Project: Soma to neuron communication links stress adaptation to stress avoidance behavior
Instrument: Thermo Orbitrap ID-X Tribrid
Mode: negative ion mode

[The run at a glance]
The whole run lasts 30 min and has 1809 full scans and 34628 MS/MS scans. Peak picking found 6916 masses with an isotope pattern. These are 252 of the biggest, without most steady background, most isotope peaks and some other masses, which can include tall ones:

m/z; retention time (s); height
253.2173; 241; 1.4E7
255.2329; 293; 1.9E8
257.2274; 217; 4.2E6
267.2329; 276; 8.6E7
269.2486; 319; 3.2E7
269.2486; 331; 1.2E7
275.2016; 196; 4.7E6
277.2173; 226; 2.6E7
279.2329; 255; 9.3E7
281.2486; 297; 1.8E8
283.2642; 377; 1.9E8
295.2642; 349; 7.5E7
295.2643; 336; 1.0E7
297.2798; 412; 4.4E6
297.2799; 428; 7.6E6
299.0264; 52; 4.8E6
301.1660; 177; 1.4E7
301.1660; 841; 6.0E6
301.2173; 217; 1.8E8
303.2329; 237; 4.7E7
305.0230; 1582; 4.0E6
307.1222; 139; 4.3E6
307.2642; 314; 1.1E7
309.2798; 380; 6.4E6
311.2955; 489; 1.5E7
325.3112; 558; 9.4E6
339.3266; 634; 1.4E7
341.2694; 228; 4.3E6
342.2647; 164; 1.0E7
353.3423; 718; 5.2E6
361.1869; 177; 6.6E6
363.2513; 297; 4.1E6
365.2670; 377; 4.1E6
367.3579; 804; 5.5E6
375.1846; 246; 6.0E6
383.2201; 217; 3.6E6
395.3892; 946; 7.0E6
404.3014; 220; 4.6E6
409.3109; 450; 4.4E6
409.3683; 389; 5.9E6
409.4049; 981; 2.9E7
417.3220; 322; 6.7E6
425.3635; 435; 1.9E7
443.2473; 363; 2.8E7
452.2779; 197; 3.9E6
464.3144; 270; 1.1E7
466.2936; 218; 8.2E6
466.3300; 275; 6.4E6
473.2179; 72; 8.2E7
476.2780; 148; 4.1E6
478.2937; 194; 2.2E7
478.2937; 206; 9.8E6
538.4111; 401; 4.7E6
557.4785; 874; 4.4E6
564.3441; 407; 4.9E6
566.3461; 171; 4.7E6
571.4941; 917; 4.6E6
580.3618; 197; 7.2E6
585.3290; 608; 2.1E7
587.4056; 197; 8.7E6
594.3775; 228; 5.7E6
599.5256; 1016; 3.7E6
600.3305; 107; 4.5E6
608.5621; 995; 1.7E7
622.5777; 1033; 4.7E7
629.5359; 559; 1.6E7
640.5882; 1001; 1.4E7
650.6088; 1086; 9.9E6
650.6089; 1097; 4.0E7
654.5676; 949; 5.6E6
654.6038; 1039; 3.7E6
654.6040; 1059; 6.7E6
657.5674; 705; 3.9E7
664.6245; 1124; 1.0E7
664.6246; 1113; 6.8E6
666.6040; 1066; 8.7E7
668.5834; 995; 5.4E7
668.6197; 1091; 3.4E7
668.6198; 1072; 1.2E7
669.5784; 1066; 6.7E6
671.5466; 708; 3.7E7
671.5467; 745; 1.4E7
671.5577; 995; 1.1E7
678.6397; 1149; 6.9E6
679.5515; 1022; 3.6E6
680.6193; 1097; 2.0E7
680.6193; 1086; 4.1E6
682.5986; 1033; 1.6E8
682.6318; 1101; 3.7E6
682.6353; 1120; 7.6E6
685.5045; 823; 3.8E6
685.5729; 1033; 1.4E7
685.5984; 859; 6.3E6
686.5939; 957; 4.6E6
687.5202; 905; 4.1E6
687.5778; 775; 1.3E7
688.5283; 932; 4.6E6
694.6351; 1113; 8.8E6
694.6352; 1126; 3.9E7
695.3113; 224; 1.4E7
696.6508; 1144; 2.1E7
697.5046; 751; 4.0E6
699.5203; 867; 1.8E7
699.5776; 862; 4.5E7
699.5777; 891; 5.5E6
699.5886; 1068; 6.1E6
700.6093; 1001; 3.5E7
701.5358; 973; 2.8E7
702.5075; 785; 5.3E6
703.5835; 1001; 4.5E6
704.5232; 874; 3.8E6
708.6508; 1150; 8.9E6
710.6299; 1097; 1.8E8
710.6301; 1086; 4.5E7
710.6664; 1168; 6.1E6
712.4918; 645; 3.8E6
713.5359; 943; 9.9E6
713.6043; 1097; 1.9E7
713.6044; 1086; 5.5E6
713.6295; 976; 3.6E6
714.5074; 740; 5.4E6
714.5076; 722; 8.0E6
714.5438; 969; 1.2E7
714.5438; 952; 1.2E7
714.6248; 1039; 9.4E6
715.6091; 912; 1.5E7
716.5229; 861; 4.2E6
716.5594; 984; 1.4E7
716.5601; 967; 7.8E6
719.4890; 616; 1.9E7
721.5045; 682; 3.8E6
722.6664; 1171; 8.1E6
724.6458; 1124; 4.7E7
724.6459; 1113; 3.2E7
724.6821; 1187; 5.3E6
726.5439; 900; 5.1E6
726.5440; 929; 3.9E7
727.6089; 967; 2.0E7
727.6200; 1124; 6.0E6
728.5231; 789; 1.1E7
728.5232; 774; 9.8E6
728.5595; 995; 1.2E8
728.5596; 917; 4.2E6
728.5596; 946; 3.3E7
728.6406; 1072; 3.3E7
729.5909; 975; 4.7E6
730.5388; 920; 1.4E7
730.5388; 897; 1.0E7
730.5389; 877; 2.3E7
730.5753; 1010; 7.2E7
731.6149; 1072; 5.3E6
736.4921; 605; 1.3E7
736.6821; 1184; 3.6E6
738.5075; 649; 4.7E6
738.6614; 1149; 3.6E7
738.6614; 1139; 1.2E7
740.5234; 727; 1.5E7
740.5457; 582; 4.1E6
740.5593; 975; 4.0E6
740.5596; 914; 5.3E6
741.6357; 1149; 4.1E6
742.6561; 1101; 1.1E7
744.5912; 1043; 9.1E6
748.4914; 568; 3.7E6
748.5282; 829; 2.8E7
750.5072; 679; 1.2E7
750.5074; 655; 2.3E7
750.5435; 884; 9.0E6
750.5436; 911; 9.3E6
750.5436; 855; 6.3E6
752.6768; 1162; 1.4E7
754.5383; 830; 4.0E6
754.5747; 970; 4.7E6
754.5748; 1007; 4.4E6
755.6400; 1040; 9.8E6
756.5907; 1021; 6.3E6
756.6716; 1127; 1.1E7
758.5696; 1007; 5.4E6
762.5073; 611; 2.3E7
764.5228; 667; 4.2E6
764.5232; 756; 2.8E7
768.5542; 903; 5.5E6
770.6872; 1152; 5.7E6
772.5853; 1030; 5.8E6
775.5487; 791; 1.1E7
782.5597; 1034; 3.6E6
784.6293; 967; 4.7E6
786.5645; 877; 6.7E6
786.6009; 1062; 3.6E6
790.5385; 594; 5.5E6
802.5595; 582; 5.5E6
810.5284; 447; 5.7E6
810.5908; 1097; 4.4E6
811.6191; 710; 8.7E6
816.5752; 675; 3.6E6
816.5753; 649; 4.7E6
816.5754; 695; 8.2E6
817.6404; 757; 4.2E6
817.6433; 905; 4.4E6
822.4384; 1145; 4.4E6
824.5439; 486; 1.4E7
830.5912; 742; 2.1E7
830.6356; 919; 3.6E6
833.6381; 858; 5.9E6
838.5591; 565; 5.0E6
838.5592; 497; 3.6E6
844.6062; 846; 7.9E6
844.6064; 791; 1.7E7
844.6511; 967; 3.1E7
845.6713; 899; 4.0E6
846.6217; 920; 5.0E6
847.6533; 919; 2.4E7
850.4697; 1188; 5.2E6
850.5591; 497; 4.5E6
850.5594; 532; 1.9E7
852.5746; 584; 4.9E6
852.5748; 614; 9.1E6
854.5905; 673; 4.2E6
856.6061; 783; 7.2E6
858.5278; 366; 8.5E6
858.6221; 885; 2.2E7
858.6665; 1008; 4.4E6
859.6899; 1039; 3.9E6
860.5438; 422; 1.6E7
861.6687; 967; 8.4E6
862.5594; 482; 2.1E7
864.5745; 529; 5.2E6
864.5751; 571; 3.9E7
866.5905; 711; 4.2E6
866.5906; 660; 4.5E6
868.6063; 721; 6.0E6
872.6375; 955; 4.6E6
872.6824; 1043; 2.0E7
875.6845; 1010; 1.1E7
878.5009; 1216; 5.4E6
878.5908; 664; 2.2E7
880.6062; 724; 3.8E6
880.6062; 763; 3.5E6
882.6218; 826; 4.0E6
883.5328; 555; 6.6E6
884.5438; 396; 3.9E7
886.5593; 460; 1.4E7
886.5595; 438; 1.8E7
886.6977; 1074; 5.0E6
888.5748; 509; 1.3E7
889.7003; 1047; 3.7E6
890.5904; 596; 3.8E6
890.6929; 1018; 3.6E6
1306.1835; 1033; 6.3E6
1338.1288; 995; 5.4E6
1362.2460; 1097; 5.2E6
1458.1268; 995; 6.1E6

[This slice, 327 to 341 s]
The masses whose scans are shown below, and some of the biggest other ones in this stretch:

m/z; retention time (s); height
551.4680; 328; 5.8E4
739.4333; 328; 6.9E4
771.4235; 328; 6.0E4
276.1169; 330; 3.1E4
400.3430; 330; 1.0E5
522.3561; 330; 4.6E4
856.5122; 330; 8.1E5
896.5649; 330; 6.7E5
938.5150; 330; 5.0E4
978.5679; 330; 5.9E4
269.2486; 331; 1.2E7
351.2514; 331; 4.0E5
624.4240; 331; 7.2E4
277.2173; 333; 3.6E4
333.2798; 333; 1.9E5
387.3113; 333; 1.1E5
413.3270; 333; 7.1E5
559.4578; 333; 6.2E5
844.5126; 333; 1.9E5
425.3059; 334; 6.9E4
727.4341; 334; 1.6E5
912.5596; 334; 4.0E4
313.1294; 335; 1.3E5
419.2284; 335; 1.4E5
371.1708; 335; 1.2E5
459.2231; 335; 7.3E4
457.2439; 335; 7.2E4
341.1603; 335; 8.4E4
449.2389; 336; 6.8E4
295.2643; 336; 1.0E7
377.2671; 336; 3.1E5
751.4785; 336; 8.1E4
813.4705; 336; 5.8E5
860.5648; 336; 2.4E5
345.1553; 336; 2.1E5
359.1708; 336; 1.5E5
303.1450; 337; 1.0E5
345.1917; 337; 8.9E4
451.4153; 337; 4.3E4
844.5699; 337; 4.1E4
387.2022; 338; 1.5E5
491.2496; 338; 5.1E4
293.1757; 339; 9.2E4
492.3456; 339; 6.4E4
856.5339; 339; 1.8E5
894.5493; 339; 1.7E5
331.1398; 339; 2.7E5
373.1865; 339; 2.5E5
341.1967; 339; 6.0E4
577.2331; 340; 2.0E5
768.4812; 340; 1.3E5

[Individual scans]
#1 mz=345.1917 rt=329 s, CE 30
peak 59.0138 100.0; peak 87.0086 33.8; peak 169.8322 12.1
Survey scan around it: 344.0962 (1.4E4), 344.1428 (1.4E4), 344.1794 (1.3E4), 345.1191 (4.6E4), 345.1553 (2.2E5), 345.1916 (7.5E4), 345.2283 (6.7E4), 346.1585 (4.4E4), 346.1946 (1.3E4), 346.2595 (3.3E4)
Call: Composition C17H29O7-; not identified further.
Peak formulas, by exact mass:
59.0138 = C2H3O2-
87.0086 = C3H3O3-

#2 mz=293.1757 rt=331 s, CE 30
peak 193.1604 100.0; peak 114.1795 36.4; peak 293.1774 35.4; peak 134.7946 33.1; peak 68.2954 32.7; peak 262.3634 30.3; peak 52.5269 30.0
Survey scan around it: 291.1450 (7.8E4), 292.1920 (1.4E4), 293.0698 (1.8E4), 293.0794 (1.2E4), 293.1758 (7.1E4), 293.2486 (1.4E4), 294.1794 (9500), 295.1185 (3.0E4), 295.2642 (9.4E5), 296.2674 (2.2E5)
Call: Composition C17H25O4-; not identified further. This scan alone may not settle the call.

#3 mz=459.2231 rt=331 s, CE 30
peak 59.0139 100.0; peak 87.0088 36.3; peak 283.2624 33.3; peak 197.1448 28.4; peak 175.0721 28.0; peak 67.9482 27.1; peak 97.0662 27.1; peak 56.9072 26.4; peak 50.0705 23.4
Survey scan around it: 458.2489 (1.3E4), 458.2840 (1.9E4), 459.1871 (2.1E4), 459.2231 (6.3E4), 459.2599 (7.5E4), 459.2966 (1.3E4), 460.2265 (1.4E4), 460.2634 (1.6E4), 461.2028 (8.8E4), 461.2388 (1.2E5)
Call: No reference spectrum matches. No confident formula. The spectrum may be mixed.

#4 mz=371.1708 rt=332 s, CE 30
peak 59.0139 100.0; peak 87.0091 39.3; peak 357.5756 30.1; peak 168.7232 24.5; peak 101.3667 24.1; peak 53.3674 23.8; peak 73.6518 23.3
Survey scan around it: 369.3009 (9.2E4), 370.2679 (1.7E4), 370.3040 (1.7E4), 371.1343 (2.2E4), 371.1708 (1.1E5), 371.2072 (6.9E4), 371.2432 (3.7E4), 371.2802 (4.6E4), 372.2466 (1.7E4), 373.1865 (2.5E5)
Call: Composition C18H27O8-; not identified further. The spectrum may be mixed.
Peak formulas, by exact mass:
59.0139 = C2H3O2-
87.0091 = C3H3O3-

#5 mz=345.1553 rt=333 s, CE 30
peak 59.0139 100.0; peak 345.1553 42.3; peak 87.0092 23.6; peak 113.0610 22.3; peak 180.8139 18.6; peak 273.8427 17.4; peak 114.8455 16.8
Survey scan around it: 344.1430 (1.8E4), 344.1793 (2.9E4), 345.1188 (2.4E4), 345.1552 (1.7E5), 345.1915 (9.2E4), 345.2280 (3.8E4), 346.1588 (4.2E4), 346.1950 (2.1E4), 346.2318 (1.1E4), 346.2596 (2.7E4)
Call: Composition C16H25O8-; not identified further.
Peak formulas, by exact mass:
59.0139 = C2H3O2-
87.0092 = C3H3O3-
113.0610 = C6H9O2-
345.1553 = C16H25O8- (precursor)

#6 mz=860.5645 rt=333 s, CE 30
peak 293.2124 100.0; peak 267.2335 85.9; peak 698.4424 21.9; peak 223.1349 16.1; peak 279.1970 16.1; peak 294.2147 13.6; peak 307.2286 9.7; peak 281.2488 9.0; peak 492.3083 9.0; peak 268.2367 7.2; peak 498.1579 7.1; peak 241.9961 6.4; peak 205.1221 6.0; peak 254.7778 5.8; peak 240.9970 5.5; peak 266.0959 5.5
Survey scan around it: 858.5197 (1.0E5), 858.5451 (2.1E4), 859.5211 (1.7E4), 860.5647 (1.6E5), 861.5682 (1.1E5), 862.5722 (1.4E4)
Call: Tentatively the lipid PC 36:3;O2 (C44H82NO10P, [M+HCOO]-).
Peak formulas, by exact mass:
223.1349 = C13H19O3-
266.0959 = C13H17NO3P-
267.2335 = C17H31O2-
279.1970 = C17H27O3-
281.2488 = C18H33O2-
293.2124 = C18H29O3-
307.2286 = C19H31O3-
492.3083 = C24H47NO7P-
698.4424 = C37H65NO9P-

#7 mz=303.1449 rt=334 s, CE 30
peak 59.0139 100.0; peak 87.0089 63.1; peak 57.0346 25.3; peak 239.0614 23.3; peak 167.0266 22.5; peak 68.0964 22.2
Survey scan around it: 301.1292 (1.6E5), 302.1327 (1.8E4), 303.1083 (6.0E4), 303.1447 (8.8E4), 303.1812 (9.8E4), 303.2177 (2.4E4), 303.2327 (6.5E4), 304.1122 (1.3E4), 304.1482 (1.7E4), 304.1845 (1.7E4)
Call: Best ion formula, uncertain: C14H23O7-. The spectrum may be mixed.
Peak formulas, by exact mass:
57.0346 = C3H5O-
59.0139 = C2H3O2-
87.0089 = C3H3O3-

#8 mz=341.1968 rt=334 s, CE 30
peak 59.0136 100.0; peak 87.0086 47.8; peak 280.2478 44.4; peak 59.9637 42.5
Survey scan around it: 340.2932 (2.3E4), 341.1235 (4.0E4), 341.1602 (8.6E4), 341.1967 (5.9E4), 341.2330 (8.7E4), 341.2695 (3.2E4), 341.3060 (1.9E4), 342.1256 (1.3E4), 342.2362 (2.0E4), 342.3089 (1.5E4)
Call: Composition C18H29O6-; not identified further.
Peak formulas, by exact mass:
59.0136 = C2H3O2-
87.0086 = C3H3O3-
Structure candidates for C17H28O4 [M+HCOO]-, most likely first:
tanacetol B, C=C1CC(OC(C)=O)C=C(C)CCC(C(C)(C)O)CC1O 0.08
C=C1CCC=C(COC(C)=O)CCC(C(C)C)C(O)C1O 0.06
not listed 0.86

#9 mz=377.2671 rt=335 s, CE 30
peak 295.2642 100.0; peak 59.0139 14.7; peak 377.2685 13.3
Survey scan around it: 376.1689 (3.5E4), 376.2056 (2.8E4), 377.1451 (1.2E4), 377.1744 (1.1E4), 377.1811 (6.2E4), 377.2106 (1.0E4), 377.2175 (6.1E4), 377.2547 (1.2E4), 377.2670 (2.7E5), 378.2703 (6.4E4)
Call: Composition C21H38NaO4-; not identified further. Another ion of the same compound would help confirm this.
Peak formulas, by exact mass:
59.0139 = C2H3O2-
295.2642 = C19H35O2-
377.2685 = C21H38NaO4- (precursor)

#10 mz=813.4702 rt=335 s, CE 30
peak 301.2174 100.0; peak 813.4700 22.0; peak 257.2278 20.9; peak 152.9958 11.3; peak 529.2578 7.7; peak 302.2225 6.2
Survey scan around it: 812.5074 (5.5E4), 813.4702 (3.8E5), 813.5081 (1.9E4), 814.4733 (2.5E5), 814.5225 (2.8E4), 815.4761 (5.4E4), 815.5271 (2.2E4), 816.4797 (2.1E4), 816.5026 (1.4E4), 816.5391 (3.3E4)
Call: Lipid: PG 20:5_20:5 (C46H71O10P, [M-H]-).
Peak formulas, by exact mass:
152.9958 = C3H6O5P-
257.2278 = C19H29-
301.2174 = C20H29O2-
529.2578 = C26H42O9P-
813.4700 = C46H70O10P- (precursor)

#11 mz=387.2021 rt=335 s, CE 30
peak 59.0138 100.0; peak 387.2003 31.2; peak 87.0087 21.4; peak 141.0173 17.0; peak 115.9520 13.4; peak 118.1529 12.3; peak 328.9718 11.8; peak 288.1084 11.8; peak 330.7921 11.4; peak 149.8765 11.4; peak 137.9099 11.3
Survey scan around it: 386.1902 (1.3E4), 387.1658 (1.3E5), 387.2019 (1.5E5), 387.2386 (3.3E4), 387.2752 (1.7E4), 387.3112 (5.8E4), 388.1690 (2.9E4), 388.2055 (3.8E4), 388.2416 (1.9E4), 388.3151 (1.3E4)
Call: Best ion formula, uncertain: C19H31O8-. This scan alone may not settle the call. The spectrum may be mixed.
Peak formulas, by exact mass:
59.0138 = C2H3O2-
87.0087 = C3H3O3-
387.2003 = C19H31O8- (precursor)

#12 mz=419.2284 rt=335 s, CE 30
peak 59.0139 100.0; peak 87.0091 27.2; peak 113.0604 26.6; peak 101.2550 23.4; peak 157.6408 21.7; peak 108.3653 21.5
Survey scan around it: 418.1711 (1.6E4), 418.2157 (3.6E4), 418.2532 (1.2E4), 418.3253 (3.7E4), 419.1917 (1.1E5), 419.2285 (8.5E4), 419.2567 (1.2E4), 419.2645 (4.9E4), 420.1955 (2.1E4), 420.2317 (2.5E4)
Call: Best ion formula, uncertain: C20H35O9-. The spectrum may be mixed.
Peak formulas, by exact mass:
59.0139 = C2H3O2-
87.0091 = C3H3O3-
113.0604 = C6H9O2-

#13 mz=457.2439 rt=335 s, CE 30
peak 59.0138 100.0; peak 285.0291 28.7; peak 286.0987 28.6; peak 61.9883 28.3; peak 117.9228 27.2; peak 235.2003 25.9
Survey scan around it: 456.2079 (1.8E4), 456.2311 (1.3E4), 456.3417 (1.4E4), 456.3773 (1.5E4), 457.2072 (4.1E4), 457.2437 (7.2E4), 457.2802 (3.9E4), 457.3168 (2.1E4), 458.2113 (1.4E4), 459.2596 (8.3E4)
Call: Best ion formula, uncertain: C23H37O9-. Another ion of the same compound would help confirm this. Much of the strong signal is not assigned to this ion. The spectrum may be mixed.

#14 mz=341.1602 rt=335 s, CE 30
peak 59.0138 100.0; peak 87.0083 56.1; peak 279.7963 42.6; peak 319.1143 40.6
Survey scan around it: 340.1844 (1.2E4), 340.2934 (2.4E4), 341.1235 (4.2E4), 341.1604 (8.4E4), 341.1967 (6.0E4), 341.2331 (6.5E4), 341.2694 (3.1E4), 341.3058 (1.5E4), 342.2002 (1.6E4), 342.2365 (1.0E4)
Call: Best ion formula, uncertain: C17H25O7-. The spectrum may be mixed.
Peak formulas, by exact mass:
59.0138 = C2H3O2-
87.0083 = C3H3O3-

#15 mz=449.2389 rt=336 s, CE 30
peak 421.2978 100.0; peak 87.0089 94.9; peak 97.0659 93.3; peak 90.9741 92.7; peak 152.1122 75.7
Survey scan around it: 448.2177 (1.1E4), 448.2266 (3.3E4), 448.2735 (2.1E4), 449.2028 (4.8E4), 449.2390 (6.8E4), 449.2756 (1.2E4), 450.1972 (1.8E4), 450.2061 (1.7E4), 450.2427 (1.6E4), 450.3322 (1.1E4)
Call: Best ion formula, uncertain: C21H37O10-. Another ion of the same compound would help confirm this. Much of the strong signal is not assigned to this ion.

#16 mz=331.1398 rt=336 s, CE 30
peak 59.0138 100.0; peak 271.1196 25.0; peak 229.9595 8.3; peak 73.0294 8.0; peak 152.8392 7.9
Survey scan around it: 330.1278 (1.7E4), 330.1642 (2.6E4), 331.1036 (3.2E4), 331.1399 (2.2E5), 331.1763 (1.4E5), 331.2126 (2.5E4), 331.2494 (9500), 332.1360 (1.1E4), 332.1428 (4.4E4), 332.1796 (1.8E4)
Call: Composition C15H23O8-; not identified further.
Peak formulas, by exact mass:
59.0138 = C2H3O2-
73.0294 = C3H5O2-
271.1196 = C13H19O6-

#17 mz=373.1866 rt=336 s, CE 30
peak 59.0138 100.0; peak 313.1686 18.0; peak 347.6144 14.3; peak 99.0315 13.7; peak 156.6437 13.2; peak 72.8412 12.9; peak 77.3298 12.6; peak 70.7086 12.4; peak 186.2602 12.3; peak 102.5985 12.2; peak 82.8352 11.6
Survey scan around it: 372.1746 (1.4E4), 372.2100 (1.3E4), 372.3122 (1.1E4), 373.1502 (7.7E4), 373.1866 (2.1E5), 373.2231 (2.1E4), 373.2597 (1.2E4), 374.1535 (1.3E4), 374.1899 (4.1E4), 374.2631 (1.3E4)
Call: Composition C18H29O8-; not identified further.

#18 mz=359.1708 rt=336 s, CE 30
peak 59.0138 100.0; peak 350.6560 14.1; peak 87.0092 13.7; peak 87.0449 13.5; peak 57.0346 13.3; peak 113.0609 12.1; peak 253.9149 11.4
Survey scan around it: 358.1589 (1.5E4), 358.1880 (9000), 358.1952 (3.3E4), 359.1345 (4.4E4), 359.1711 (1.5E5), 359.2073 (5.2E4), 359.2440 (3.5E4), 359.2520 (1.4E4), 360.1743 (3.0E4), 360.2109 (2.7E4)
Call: Composition C17H27O8-; not identified further.
Peak formulas, by exact mass:
57.0346 = C3H5O-
59.0138 = C2H3O2-
87.0092 = C3H3O3-
87.0449 = C4H7O2-
113.0609 = C6H9O2-

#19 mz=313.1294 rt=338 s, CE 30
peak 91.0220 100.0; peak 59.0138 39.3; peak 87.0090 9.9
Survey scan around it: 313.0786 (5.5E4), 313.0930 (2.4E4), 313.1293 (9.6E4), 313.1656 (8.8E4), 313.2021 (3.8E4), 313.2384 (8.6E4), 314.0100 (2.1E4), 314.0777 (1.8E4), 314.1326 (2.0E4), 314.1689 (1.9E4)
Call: Best ion formula, uncertain: C15H21O7-. Another ion of the same compound would help confirm this. Much of the strong signal is not assigned to this ion. The spectrum may be mixed.

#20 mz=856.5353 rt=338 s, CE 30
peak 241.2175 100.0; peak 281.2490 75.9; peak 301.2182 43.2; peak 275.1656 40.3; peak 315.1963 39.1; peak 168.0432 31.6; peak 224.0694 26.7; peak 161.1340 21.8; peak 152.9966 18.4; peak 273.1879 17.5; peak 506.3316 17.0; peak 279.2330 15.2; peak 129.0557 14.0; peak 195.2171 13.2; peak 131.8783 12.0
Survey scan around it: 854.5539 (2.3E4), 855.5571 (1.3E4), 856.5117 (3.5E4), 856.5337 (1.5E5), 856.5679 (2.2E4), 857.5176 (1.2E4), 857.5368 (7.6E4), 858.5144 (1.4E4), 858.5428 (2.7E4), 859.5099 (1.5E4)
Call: Best ion formula, uncertain: C45H79NO12P-.
Peak formulas, by exact mass:
129.0557 = C6H9O3-
152.9966 = C3H6O5P-
161.1340 = C12H17-
168.0432 = C4H11NO4P-
224.0694 = C7H15NO5P-
241.2175 = C15H29O2-
275.1656 = C17H23O3-
279.2330 = C18H31O2-
281.2490 = C18H33O2-
301.2182 = C20H29O2-
315.1963 = C20H27O3-

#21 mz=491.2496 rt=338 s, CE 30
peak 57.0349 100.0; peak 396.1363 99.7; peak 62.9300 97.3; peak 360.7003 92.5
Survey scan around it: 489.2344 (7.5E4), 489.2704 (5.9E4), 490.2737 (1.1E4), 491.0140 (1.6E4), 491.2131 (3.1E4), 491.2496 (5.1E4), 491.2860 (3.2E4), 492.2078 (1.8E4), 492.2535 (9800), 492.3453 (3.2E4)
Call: Best ion formula, uncertain: C23H39O11-. Another ion of the same compound would help confirm this. Much of the strong signal is not assigned to this ion. The spectrum may be mixed.

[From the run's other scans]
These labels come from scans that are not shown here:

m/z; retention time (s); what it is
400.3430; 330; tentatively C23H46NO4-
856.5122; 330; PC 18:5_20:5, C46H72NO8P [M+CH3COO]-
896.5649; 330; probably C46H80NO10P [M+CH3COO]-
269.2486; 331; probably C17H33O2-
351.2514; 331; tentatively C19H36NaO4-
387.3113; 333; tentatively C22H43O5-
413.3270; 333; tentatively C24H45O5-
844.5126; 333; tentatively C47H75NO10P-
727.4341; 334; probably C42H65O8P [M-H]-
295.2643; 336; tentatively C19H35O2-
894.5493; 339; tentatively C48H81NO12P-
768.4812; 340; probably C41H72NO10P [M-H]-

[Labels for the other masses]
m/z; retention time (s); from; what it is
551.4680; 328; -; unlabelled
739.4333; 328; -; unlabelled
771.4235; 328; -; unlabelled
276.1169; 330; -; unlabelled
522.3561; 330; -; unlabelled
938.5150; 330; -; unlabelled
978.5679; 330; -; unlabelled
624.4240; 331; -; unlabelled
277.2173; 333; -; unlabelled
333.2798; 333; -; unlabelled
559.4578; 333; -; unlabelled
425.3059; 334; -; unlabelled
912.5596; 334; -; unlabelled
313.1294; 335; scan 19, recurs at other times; tentatively C15H21O7- (the spectrum may be mixed) (perhaps background, or a peak's tail)
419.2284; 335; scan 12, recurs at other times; tentatively C20H35O9- (the spectrum may be mixed) (perhaps background, or a peak's tail)
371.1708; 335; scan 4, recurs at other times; C18H27O8- (the spectrum may be mixed) (perhaps background, or a peak's tail)
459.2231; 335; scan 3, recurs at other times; unlabelled (perhaps background, or a peak's tail)
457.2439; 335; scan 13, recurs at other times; tentatively C23H37O9- (the spectrum may be mixed) (perhaps background, or a peak's tail)
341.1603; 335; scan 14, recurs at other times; tentatively C17H25O7- (the spectrum may be mixed) (perhaps background, or a peak's tail)
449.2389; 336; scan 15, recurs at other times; tentatively C21H37O10- (the spectrum may be mixed) (perhaps background, or a peak's tail)
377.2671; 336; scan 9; probably C21H38NaO4-
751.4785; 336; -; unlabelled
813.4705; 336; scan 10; PG 20:5_20:5 or its isomer BMP, C46H71O10P [M-H]-
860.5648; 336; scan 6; tentatively PC 36:3;O2, C44H82NO10P [M+HCOO]-
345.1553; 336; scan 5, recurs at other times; C16H25O8- (perhaps background, or a peak's tail)
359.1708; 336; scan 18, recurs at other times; C17H27O8- (perhaps background, or a peak's tail)
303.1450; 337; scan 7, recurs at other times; tentatively C14H23O7- (the spectrum may be mixed) (perhaps background, or a peak's tail)
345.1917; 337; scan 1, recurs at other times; C17H29O7- (perhaps background, or a peak's tail)
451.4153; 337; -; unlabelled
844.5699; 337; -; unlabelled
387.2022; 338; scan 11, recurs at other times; tentatively C19H31O8- (the spectrum may be mixed) (perhaps background, or a peak's tail)
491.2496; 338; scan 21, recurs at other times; tentatively C23H39O11- (the spectrum may be mixed) (perhaps background, or a peak's tail)
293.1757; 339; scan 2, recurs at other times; probably C17H25O4- (perhaps background, or a peak's tail)
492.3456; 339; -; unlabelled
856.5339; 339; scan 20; tentatively C45H79NO12P-
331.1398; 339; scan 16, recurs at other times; C15H23O8- (perhaps background, or a peak's tail)
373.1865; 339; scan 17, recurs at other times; probably C18H29O8- (perhaps background, or a peak's tail)
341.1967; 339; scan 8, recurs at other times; C18H29O6- (perhaps background, or a peak's tail)
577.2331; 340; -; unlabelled